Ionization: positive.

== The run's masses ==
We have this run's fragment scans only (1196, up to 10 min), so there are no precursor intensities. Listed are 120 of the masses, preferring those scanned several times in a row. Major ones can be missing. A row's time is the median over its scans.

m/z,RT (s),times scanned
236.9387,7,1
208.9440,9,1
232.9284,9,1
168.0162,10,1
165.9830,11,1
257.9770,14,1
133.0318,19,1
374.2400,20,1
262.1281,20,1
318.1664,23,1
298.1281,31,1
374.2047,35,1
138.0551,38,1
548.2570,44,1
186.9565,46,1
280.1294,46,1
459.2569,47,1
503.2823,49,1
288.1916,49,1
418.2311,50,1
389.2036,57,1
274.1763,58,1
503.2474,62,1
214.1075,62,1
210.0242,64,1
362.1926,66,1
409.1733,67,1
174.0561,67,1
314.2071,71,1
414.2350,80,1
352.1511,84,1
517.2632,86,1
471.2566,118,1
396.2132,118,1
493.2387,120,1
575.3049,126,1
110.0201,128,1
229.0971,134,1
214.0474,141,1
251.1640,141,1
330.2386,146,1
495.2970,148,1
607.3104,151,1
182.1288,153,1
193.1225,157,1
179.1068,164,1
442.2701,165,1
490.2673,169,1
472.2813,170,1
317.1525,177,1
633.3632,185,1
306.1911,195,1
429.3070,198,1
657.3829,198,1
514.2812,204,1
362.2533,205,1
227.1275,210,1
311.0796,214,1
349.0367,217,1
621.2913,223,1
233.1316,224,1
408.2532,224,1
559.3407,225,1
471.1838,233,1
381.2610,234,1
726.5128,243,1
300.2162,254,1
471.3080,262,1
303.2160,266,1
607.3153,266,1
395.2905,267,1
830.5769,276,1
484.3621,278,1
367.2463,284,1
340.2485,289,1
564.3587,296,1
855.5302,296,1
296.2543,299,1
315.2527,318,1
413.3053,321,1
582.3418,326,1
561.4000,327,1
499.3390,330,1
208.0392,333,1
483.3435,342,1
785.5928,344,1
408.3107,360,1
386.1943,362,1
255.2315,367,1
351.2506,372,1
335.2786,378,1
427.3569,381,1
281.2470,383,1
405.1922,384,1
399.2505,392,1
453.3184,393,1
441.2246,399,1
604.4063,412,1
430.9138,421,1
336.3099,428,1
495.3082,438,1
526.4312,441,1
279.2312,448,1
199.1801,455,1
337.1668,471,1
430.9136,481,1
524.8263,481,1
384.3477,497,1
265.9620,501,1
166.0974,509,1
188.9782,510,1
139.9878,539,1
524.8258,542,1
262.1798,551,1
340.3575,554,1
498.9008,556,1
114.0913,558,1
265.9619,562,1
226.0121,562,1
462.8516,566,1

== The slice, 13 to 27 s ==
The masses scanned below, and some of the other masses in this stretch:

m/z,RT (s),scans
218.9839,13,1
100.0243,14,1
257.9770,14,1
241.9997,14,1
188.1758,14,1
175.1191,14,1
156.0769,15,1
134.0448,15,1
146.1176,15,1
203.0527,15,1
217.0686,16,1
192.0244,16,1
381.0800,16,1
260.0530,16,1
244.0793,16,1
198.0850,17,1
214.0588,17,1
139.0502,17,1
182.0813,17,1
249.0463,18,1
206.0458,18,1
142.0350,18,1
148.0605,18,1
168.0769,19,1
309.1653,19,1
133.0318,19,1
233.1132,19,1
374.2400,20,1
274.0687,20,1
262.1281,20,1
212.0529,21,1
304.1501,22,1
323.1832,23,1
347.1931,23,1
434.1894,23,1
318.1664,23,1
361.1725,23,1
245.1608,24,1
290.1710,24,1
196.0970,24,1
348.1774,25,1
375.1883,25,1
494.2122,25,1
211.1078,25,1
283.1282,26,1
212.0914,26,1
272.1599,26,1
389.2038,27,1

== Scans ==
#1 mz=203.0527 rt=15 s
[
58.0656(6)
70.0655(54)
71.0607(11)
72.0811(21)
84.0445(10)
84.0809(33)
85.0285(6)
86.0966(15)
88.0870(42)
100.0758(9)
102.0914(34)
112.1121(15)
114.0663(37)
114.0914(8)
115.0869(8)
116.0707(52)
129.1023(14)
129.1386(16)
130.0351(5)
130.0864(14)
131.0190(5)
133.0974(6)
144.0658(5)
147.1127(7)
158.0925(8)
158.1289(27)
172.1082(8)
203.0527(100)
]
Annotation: Small ions: 84.0445 C4H6NO+, 71.0607 C3H7N2+. Often a marker: 84.0445 (glutamate or glutamine fragment); isomers are possible. Formula: undetermined. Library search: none.

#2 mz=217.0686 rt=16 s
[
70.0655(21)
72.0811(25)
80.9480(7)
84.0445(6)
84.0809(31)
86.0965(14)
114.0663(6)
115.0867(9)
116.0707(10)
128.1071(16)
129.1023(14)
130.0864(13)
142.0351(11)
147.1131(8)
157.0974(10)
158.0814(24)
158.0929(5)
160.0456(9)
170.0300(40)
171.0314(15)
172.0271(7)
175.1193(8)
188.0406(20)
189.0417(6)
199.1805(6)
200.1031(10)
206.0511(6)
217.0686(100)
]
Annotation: Small ions: 114.0663 C4H8N3O+, 84.0445 C4H6NO+, 70.0655 C4H8N+. Often a marker: 84.0445 (glutamate or glutamine fragment), 70.0655 (proline immonium); isomers are possible. Formula: undetermined. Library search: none.

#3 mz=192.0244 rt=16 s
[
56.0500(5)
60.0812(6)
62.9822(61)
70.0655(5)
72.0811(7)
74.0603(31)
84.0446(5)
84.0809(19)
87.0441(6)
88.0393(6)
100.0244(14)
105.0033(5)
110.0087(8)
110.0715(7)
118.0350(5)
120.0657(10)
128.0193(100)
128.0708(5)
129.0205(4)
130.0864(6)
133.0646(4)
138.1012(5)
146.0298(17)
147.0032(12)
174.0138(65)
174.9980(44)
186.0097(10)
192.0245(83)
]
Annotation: Losses from the precursor: NH3 to 174.9980, H2O to 174.0138, CH3NO to 147.0032, C5H7NO3 to 62.9822. Formula: undetermined. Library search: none.

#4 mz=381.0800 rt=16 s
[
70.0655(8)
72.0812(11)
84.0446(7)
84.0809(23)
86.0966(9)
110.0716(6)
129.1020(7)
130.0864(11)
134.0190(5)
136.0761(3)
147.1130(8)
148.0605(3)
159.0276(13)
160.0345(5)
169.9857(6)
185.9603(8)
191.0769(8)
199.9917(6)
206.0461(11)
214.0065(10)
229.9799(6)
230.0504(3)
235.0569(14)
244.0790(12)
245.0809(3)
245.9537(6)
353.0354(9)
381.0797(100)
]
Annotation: Small ions: 147.1130 C6H15N2O2+, 136.0761 C8H10NO+, 130.0864 C6H12NO2+, 86.0966 C5H12N+, 84.0809 C5H10N+, 84.0446 C4H6NO+, 72.0812 C4H10N+, 70.0655 C4H8N+. Often a marker: 86.0966 (leucine or isoleucine immonium), 84.0809 (lysine or pipecolate immonium), 84.0446 (glutamate or glutamine fragment); isomers are possible. Formula: undetermined. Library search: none.

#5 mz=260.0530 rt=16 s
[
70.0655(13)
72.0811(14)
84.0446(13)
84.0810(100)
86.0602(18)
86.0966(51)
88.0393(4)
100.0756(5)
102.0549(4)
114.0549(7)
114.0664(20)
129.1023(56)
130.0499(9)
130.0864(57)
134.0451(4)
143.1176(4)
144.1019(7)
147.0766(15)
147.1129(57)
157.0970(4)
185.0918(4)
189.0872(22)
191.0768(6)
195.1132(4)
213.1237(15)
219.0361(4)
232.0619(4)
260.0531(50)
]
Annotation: Ion formula probably C6H15NO8P+. The call may need more than this one scan. Confidence 0.72.
Structure candidates for C6H14NO8P [M+H]+, most likely first: glycero-3-phosphoserine, NC(COP(=O)(O)OCC(O)CO)C(=O)O (0.46); something else (0.54)
Assigned peaks: 260.0531 = precursor; 130.0864 = C6H12NO2+; 130.0499 = C5H8NO3+; 114.0549 = C5H8NO2+; 102.0549 = C4H8NO2+; 100.0756 = C5H10NO+; 88.0393 = C3H6NO2+; 86.0966 = C5H12N+; 86.0602 = C4H8NO+; 84.0810 = C5H10N+; 84.0446 = C4H6NO+; 72.0811 = C4H10N+; 70.0655 = C4H8N+

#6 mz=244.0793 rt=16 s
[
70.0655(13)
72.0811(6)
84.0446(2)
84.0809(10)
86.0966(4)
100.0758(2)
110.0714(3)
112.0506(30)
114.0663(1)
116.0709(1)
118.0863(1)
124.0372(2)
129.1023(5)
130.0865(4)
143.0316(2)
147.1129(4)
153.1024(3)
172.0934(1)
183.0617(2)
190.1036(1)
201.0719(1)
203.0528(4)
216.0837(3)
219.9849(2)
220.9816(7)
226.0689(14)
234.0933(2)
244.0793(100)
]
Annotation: Likely formula C8H15NO6 ([M+Na]+, ion C8H15NNaO6+). Confidence 0.95. Class: Organooxygen compounds.
Structure candidates for C8H15NO6 [M+Na]+, most likely first: N-acetylglucosamine, CC(=O)NC1C(O)OC(CO)C(O)C1O (0.47); N-Acetyl-D-Mannosamine, CC(=O)NC(C=O)C(O)C(O)C(O)CO (0.07); CN(C=O)C1C(O)OC(CO)C(O)C1O (0.07); something else (0.39)
Assigned peaks: 244.0793 = precursor; 226.0689 = C8H13NNaO5+ (loss of H2O); 216.0837 = C7H15NNaO5+ (loss of CO); 203.0528 = C6H12NaO6+ (loss of C2H3N); 143.0316 = C4H8NaO4+; 130.0865 = C6H12NO2+; 124.0372 = C4H7NNaO2+; 118.0863 = C5H12NO2+; 116.0709 = C5H10NO2+; 100.0758 = C5H10NO+; 86.0966 = C5H12N+; 84.0809 = C5H10N+; 84.0446 = C4H6NO+; 72.0811 = C4H10N+; 70.0655 = C4H8N+

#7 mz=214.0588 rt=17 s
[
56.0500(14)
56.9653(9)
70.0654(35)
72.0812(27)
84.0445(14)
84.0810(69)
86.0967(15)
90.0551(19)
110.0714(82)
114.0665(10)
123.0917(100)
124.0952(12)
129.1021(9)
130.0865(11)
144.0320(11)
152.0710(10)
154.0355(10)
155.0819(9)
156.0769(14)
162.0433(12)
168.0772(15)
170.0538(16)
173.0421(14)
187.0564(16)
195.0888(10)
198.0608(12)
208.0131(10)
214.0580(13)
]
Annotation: Ion formula probably C6H13KN3O3+. Confidence 0.76.
Structure candidates for C6H13N3O3 [M+K]+, most likely first: Citrulline, NC(=O)NCCCC(N)C(=O)O (0.27); something else (0.73)
Assigned peaks: 214.0580 = precursor; 156.0769 = C6H10N3O2+; 130.0865 = C6H12NO2+ (loss of HKN2O); 129.1021 = C6H13N2O+ (loss of KNO2); 114.0665 = C4H8N3O+ (loss of C2H5KO2); 110.0714 = C5H8N3+; 90.0551 = C3H8NO2+; 86.0967 = C5H12N+; 84.0810 = C5H10N+; 84.0445 = C4H6NO+; 72.0812 = C4H10N+; 70.0654 = C4H8N+; 56.0500 = C3H6N+

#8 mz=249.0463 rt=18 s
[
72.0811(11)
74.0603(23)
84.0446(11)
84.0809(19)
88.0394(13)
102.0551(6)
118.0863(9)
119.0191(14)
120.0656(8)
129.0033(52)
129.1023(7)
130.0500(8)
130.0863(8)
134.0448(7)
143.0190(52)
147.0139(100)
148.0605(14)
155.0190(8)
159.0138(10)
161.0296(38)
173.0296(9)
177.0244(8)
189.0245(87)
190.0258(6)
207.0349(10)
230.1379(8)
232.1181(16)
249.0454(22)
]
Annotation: Losses from the precursor: C2H2O to 207.0349, C2H4O2 to 189.0245. Small ions: 130.0500 C5H8NO3+, 88.0394 C3H6NO2+. Formula: undetermined. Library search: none.

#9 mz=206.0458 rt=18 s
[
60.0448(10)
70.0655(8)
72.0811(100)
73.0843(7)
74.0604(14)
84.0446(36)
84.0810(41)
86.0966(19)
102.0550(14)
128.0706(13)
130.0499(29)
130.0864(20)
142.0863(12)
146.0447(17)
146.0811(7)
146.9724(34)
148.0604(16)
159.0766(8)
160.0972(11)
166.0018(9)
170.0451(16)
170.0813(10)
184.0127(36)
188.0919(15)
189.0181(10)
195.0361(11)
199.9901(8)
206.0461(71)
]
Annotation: Ion formula probably C5H13NNaO4S+. The call may need more than this one scan. Confidence 0.67.
Structure candidates, most likely first: choline sulfate, C[N+](C)(C)CCOS(=O)(=O)[O-] as [M+Na]+ (0.36); (2-hydroxy-2-sulfoethyl)-trimethylazanium, C[N+](C)(C)CC(O)S(=O)(=O)O as [M+Na]+ (0.03); something else (0.61)
Assigned peaks: 206.0461 = precursor; 148.0604 = C5H10NO4+; 146.9724 = C2H4NaO4S+ (loss of C3H9N); 130.0499 = C5H8NO3+; 102.0550 = C4H8NO2+; 86.0966 = C5H12N+; 84.0810 = C5H10N+; 84.0446 = C4H6NO+; 74.0604 = C3H8NO+; 72.0811 = C4H10N+; 70.0655 = C4H8N+; 60.0448 = C2H6NO+

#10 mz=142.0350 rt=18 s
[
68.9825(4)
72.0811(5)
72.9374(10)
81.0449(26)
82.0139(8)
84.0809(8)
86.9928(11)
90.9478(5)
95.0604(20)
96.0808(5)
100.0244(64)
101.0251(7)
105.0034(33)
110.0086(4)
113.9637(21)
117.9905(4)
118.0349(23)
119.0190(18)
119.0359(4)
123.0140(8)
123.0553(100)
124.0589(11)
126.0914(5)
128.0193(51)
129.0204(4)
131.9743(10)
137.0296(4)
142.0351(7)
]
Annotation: Likely magnesium adduct ion: MgC4H8NO3+. Confidence 0.57.

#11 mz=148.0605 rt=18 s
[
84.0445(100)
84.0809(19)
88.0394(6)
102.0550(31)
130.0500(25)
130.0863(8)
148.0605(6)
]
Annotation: glutamic acid, C5H9NO4, [M+H]+, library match (level 2). SMILES NC(CCC(=O)O)C(=O)O.
Assigned peaks: 148.0605 = precursor; 130.0500 = C5H8NO3+ (loss of H2O); 102.0550 = C4H8NO2+ (loss of CH2O2); 84.0445 = C4H6NO+ (loss of CH2O2 + H2O)

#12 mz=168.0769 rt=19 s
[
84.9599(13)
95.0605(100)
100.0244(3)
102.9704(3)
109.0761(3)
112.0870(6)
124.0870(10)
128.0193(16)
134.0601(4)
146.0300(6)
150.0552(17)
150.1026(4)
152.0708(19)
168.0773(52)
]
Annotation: [M+H]+ of C7H9N3O2, probably Spinacine, O=C(O)C1Cc2[nH]cnc2CN1. Confidence 0.85.
Structure candidates for C7H9N3O2 [M+H]+, most likely first: Spinacine, O=C(O)C1Cc2[nH]cnc2CN1 (0.85); something else (0.15)
Assigned peaks: 168.0773 = precursor; 124.0870 = C6H10N3+ (loss of CO2); 112.0870 = C5H10N3+ (loss of C2O2); 95.0605 = C5H7N2+ (loss of C2H3NO2)

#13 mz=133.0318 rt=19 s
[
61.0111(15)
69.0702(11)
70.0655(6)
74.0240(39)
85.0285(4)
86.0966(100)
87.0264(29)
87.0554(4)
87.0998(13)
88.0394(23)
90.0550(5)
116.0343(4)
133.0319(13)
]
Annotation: Losses from the precursor: CH2O2 to 87.0264. Small ions: 69.0702 C5H9+. Formula: undetermined. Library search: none.

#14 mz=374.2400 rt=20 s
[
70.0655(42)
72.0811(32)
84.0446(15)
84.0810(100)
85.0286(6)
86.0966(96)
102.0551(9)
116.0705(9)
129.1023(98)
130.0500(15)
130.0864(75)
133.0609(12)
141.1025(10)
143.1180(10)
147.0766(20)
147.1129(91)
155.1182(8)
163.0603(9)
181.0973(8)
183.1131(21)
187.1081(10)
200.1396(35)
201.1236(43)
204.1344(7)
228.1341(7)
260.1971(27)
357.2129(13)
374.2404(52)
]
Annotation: Tentatively asparagylleucyllysine, CC(C)CC(NC(=O)C(N)CC(N)=O)C(=O)NC(CCCCN)C(=O)O or a related isomer (C16H31N5O5, [M+H]+). Confidence 0.51. Class: Polypeptides.
Structure candidates for C16H31N5O5 [M+H]+, most likely first: asparagylleucyllysine, CC(C)CC(NC(=O)C(N)CC(N)=O)C(=O)NC(CCCCN)C(=O)O (0.21); asparagylisoleucyllysine, CCC(C)C(NC(=O)C(N)CC(N)=O)C(=O)NC(CCCCN)C(=O)O (0.07); something else (0.72)
Assigned peaks: 374.2404 = precursor; 357.2129 = C16H29N4O5+ (loss of NH3); 260.1971 = C12H26N3O3+; 228.1341 = C10H18N3O3+; 204.1344 = C8H18N3O3+; 201.1236 = C9H17N2O3+; 200.1396 = C9H18N3O2+; 187.1081 = C8H15N2O3+; 183.1131 = C9H15N2O2+; 181.0973 = C9H13N2O2+; 163.0603 = C6H11O5+; 155.1182 = C8H15N2O+; 147.1129 = C6H15N2O2+; 147.0766 = C5H11N2O3+; 143.1180 = C7H15N2O+; 141.1025 = C7H13N2O+; 133.0609 = C4H9N2O3+; 130.0864 = C6H12NO2+; 130.0500 = C5H8NO3+; 129.1023 = C6H13N2O+; 116.0705 = C5H10NO2+; 102.0551 = C4H8NO2+; 86.0966 = C5H12N+; 85.0286 = C4H5O2+; 84.0810 = C5H10N+; 84.0446 = C4H6NO+; 72.0811 = C4H10N+; 70.0655 = C4H8N+

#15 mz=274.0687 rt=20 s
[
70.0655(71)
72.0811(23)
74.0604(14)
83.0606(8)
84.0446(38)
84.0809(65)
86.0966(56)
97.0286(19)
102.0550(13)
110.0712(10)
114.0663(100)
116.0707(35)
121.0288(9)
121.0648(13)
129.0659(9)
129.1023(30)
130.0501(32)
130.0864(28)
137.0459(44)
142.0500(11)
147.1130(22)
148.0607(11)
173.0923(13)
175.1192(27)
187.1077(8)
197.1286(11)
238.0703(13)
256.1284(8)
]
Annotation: Ion formula probably C9H17KNO6+. This ion alone may not settle the call. Confidence 0.58.
Assigned peaks: 148.0607 = C5H10NO4+; 142.0500 = C6H8NO3+; 130.0864 = C6H12NO2+; 130.0501 = C5H8NO3+; 121.0648 = C8H9O+; 121.0288 = C7H5O2+; 116.0707 = C5H10NO2+; 102.0550 = C4H8NO2+; 97.0286 = C5H5O2+; 86.0966 = C5H12N+; 84.0809 = C5H10N+; 84.0446 = C4H6NO+; 74.0604 = C3H8NO+; 72.0811 = C4H10N+; 70.0655 = C4H8N+

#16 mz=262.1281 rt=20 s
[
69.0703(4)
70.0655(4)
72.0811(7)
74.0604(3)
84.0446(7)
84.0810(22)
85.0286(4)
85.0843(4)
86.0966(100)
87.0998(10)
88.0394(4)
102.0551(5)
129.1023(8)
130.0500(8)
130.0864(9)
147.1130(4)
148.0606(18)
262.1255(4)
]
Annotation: Ion formula C11H20NO6+; adduct and structure open. Confidence 0.96. Class: Carboxylic acids and derivatives.
Assigned peaks: 148.0606 = C5H10NO4+; 130.0864 = C6H12NO2+; 130.0500 = C5H8NO3+; 102.0551 = C4H8NO2+; 88.0394 = C3H6NO2+; 86.0966 = C5H12N+; 84.0810 = C5H10N+; 84.0446 = C4H6NO+; 72.0811 = C4H10N+; 69.0703 = C5H9+

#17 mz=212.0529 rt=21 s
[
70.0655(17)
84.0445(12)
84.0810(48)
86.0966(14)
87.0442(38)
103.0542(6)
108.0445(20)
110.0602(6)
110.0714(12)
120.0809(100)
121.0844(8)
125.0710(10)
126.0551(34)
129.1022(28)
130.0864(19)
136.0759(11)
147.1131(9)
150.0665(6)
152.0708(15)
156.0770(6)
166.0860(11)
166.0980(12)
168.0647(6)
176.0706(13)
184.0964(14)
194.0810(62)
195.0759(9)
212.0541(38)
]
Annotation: Ion formula C7H11NNaO5+; adduct and structure open. This ion alone may not settle the call.

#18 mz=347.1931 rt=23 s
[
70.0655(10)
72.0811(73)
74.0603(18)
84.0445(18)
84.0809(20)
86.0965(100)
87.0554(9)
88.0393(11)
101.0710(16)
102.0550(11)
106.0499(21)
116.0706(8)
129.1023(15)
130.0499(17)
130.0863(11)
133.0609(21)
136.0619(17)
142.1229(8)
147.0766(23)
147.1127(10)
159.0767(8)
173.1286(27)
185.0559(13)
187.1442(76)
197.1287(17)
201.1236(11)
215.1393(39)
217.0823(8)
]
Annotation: Likely formula C14H26N4O6 ([M+H]+, ion C14H27N4O6+). Confidence 0.99.
Assigned peaks: 217.0823 = C8H13N2O5+; 215.1393 = C10H19N2O3+; 201.1236 = C9H17N2O3+; 197.1287 = C10H17N2O2+; 187.1442 = C9H19N2O2+; 185.0559 = C7H9N2O4+; 173.1286 = C8H17N2O2+; 159.0767 = C6H11N2O3+; 147.1127 = C6H15N2O2+; 147.0766 = C5H11N2O3+; 142.1229 = C8H16NO+; 133.0609 = C4H9N2O3+; 130.0863 = C6H12NO2+; 130.0499 = C5H8NO3+; 129.1023 = C6H13N2O+; 116.0706 = C5H10NO2+; 106.0499 = C3H8NO3+; 102.0550 = C4H8NO2+; 101.0710 = C4H9N2O+; 88.0393 = C3H6NO2+; 87.0554 = C3H7N2O+; 86.0965 = C5H12N+; 84.0809 = C5H10N+; 84.0445 = C4H6NO+; 74.0603 = C3H8NO+; 72.0811 = C4H10N+; 70.0655 = C4H8N+

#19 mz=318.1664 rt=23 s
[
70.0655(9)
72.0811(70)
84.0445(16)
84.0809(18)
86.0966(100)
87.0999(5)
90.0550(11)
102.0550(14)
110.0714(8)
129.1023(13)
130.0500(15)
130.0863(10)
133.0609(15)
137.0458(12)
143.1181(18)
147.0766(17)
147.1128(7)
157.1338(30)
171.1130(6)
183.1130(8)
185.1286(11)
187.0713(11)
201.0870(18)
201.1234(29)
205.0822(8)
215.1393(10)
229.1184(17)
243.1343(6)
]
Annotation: Likely formula C13H23N3O6 ([M+H]+, ion C13H24N3O6+). Confidence 0.97.
Assigned peaks: 243.1343 = C11H19N2O4+ (loss of C2H5NO2); 229.1184 = C10H17N2O4+ (loss of C3H7NO2); 215.1393 = C10H19N2O3+; 205.0822 = C7H13N2O5+; 201.1234 = C9H17N2O3+; 201.0870 = C8H13N2O4+; 187.0713 = C7H11N2O4+; 185.1286 = C9H17N2O2+; 183.1130 = C9H15N2O2+; 171.1130 = C8H15N2O2+; 157.1338 = C8H17N2O+; 147.1128 = C6H15N2O2+; 147.0766 = C5H11N2O3+; 143.1181 = C7H15N2O+; 133.0609 = C4H9N2O3+; 130.0863 = C6H12NO2+; 130.0500 = C5H8NO3+; 129.1023 = C6H13N2O+; 110.0714 = C5H8N3+; 102.0550 = C4H8NO2+; 90.0550 = C3H8NO2+; 86.0966 = C5H12N+; 84.0809 = C5H10N+; 84.0445 = C4H6NO+; 72.0811 = C4H10N+; 70.0655 = C4H8N+

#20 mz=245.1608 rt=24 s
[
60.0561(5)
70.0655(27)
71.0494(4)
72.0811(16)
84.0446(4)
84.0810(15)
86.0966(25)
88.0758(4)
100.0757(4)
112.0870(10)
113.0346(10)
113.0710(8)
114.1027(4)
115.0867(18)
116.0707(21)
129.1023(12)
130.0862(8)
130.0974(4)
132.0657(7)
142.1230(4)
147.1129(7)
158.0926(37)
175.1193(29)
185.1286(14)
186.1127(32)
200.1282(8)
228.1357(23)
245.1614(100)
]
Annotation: [M+H]+ of C10H20N4O3. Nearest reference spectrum C4:0 N-Acyl Arginine, CCCC(=O)NC(CCCN=C(N)N)C(=O)O; the fit is partial, so an isomer is as likely.
Assigned peaks: 245.1614 = precursor; 228.1357 = C10H18N3O3+ (loss of NH3); 186.1127 = C9H16NO3+ (loss of CH5N3); 185.1286 = C9H17N2O2+ (loss of CH4N2O); 175.1193 = C6H15N4O2+ (loss of C4H6O); 158.0926 = C6H12N3O2+ (loss of C4H9NO); 142.1230 = C8H16NO+; 130.0974 = C5H12N3O+; 116.0707 = C5H10NO2+; 115.0867 = C5H11N2O+; 114.1027 = C5H12N3+; 113.0710 = C5H9N2O+; 113.0346 = C4H5N2O2+; 112.0870 = C5H10N3+; 88.0758 = C4H10NO+; 72.0811 = C4H10N+; 71.0494 = C4H7O+; 70.0655 = C4H8N+

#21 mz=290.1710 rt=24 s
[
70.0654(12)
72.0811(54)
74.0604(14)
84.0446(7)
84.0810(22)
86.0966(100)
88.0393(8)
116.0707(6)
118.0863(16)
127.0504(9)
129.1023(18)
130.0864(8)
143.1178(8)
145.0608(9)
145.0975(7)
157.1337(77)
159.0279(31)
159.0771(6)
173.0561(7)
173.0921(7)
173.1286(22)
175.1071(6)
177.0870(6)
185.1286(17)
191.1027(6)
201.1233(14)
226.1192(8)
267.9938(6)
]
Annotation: Likely formula C12H23N3O5 ([M+H]+, ion C12H24N3O5+). Confidence 0.97.
Structure candidates for C12H23N3O5 [M+H]+, most likely first: Leu-Ala-Ser, CC(C)CC(N)C(=O)NC(C)C(=O)NC(CO)C(=O)O (0.15); something else (0.85)
Assigned peaks: 226.1192 = C10H16N3O3+; 201.1233 = C9H17N2O3+ (loss of C3H7NO2); 191.1027 = C7H15N2O4+ (loss of C5H9NO); 185.1286 = C9H17N2O2+; 177.0870 = C6H13N2O4+; 175.1071 = C7H15N2O3+; 173.1286 = C8H17N2O2+; 173.0921 = C7H13N2O3+; 173.0561 = C6H9N2O4+; 159.0771 = C6H11N2O3+; 159.0279 = C4H5N3O4+•; 157.1337 = C8H17N2O+; 145.0975 = C6H13N2O2+; 145.0608 = C5H9N2O3+; 143.1178 = C7H15N2O+; 130.0864 = C6H12NO2+; 129.1023 = C6H13N2O+; 127.0504 = C5H7N2O2+; 118.0863 = C5H12NO2+; 116.0707 = C5H10NO2+; 88.0393 = C3H6NO2+; 86.0966 = C5H12N+; 84.0810 = C5H10N+; 84.0446 = C4H6NO+; 74.0604 = C3H8NO+; 72.0811 = C4H10N+; 70.0654 = C4H8N+

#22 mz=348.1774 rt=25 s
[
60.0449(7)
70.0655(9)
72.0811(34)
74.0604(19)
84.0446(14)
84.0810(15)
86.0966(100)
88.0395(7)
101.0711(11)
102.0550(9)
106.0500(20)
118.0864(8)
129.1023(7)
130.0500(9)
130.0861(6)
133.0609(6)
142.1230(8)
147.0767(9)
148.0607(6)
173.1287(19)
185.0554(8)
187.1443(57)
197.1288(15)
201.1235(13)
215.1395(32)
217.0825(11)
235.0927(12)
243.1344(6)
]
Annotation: Likely formula C14H25N3O7 ([M+H]+, ion C14H26N3O7+). Confidence 0.98. Class: Polypeptides.
Structure candidates for C14H25N3O7 [M+H]+, most likely first: Ile-Thr-Asp, CCC(C)C(N)C(=O)NC(C(=O)NC(CC(=O)O)C(=O)O)C(C)O (0.10); Leu-Thr-Asp, CC(C)CC(N)C(=O)NC(C(=O)NC(CC(=O)O)C(=O)O)C(C)O (0.07); something else (0.83)
Assigned peaks: 243.1344 = C11H19N2O4+; 235.0927 = C8H15N2O6+; 217.0825 = C8H13N2O5+; 215.1395 = C10H19N2O3+; 201.1235 = C9H17N2O3+; 197.1288 = C10H17N2O2+; 187.1443 = C9H19N2O2+; 185.0554 = C7H9N2O4+; 173.1287 = C8H17N2O2+; 148.0607 = C5H10NO4+; 147.0767 = C5H11N2O3+; 142.1230 = C8H16NO+; 133.0609 = C4H9N2O3+; 130.0861 = C6H12NO2+; 130.0500 = C5H8NO3+; 129.1023 = C6H13N2O+; 118.0864 = C5H12NO2+; 106.0500 = C3H8NO3+; 102.0550 = C4H8NO2+; 101.0711 = C4H9N2O+; 88.0395 = C3H6NO2+; 86.0966 = C5H12N+; 84.0810 = C5H10N+; 84.0446 = C4H6NO+; 74.0604 = C3H8NO+; 72.0811 = C4H10N+; 70.0655 = C4H8N+; 60.0449 = C2H6NO+

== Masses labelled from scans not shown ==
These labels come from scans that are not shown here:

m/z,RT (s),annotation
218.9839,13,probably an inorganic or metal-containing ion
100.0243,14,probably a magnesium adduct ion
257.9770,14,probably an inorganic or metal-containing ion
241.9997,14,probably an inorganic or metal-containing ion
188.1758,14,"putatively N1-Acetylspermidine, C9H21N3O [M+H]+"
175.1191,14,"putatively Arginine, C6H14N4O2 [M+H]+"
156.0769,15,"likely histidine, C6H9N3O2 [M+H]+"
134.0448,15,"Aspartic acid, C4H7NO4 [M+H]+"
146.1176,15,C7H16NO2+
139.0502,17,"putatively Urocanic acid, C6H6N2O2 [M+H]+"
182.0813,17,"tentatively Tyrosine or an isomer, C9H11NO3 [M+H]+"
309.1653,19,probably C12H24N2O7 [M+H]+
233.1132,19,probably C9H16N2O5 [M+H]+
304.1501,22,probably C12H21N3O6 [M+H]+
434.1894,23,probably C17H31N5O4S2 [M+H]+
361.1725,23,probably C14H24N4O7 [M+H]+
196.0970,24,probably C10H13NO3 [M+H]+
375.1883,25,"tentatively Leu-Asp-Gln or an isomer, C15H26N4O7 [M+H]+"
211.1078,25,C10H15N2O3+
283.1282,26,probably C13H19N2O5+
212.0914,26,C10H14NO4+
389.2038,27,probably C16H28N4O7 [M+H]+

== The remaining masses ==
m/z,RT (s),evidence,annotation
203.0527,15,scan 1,no label
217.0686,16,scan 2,no label
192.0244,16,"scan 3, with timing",probably [M+2Na-H]+ of the molecule that gives 148.0605 (putatively glutamic acid)
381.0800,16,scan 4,no label
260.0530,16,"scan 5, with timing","tentatively C6H15NO8P+, though it may just be [M+K]+ of the molecule that gives 244.0793 (C8H15NO6)"
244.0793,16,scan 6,probably C8H15NO6 [M+Na]+
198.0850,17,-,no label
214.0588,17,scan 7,tentatively C6H13KN3O3+
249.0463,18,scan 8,no label
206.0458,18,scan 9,tentatively C5H13NNaO4S+
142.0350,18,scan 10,probably a magnesium adduct ion
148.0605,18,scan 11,"putatively glutamic acid, C5H9NO4 [M+H]+"
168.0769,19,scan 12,"likely Spinacine, C7H9N3O2 [M+H]+"
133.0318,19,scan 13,no label
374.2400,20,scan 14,"tentatively asparagylleucyllysine or an isomer, C16H31N5O5 [M+H]+"
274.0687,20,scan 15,tentatively C9H17KNO6+
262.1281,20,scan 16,C11H20NO6+
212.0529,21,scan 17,probably C7H11NNaO5+
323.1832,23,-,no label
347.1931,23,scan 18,probably C14H26N4O6 [M+H]+
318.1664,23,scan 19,probably C13H23N3O6 [M+H]+
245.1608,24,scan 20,"tentatively C4:0 N-Acyl Arginine or an isomer, C10H20N4O3 [M+H]+"
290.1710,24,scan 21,probably C12H23N3O5 [M+H]+
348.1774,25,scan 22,probably C14H25N3O7 [M+H]+
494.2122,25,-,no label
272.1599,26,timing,probably [M+H-H2O]+ of the molecule that gives 290.1710 (C12H23N3O5)

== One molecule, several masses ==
- At 18 s, 2 masses probably come from one molecule, putatively glutamic acid (C5H9NO4): 148.0605 [M+H]+ and 192.0244 [M+2Na-H]+.
- At 24 s, 2 masses probably come from one molecule, C12H23N3O5: 290.1710 [M+H]+ and 272.1599 [M+H-H2O]+.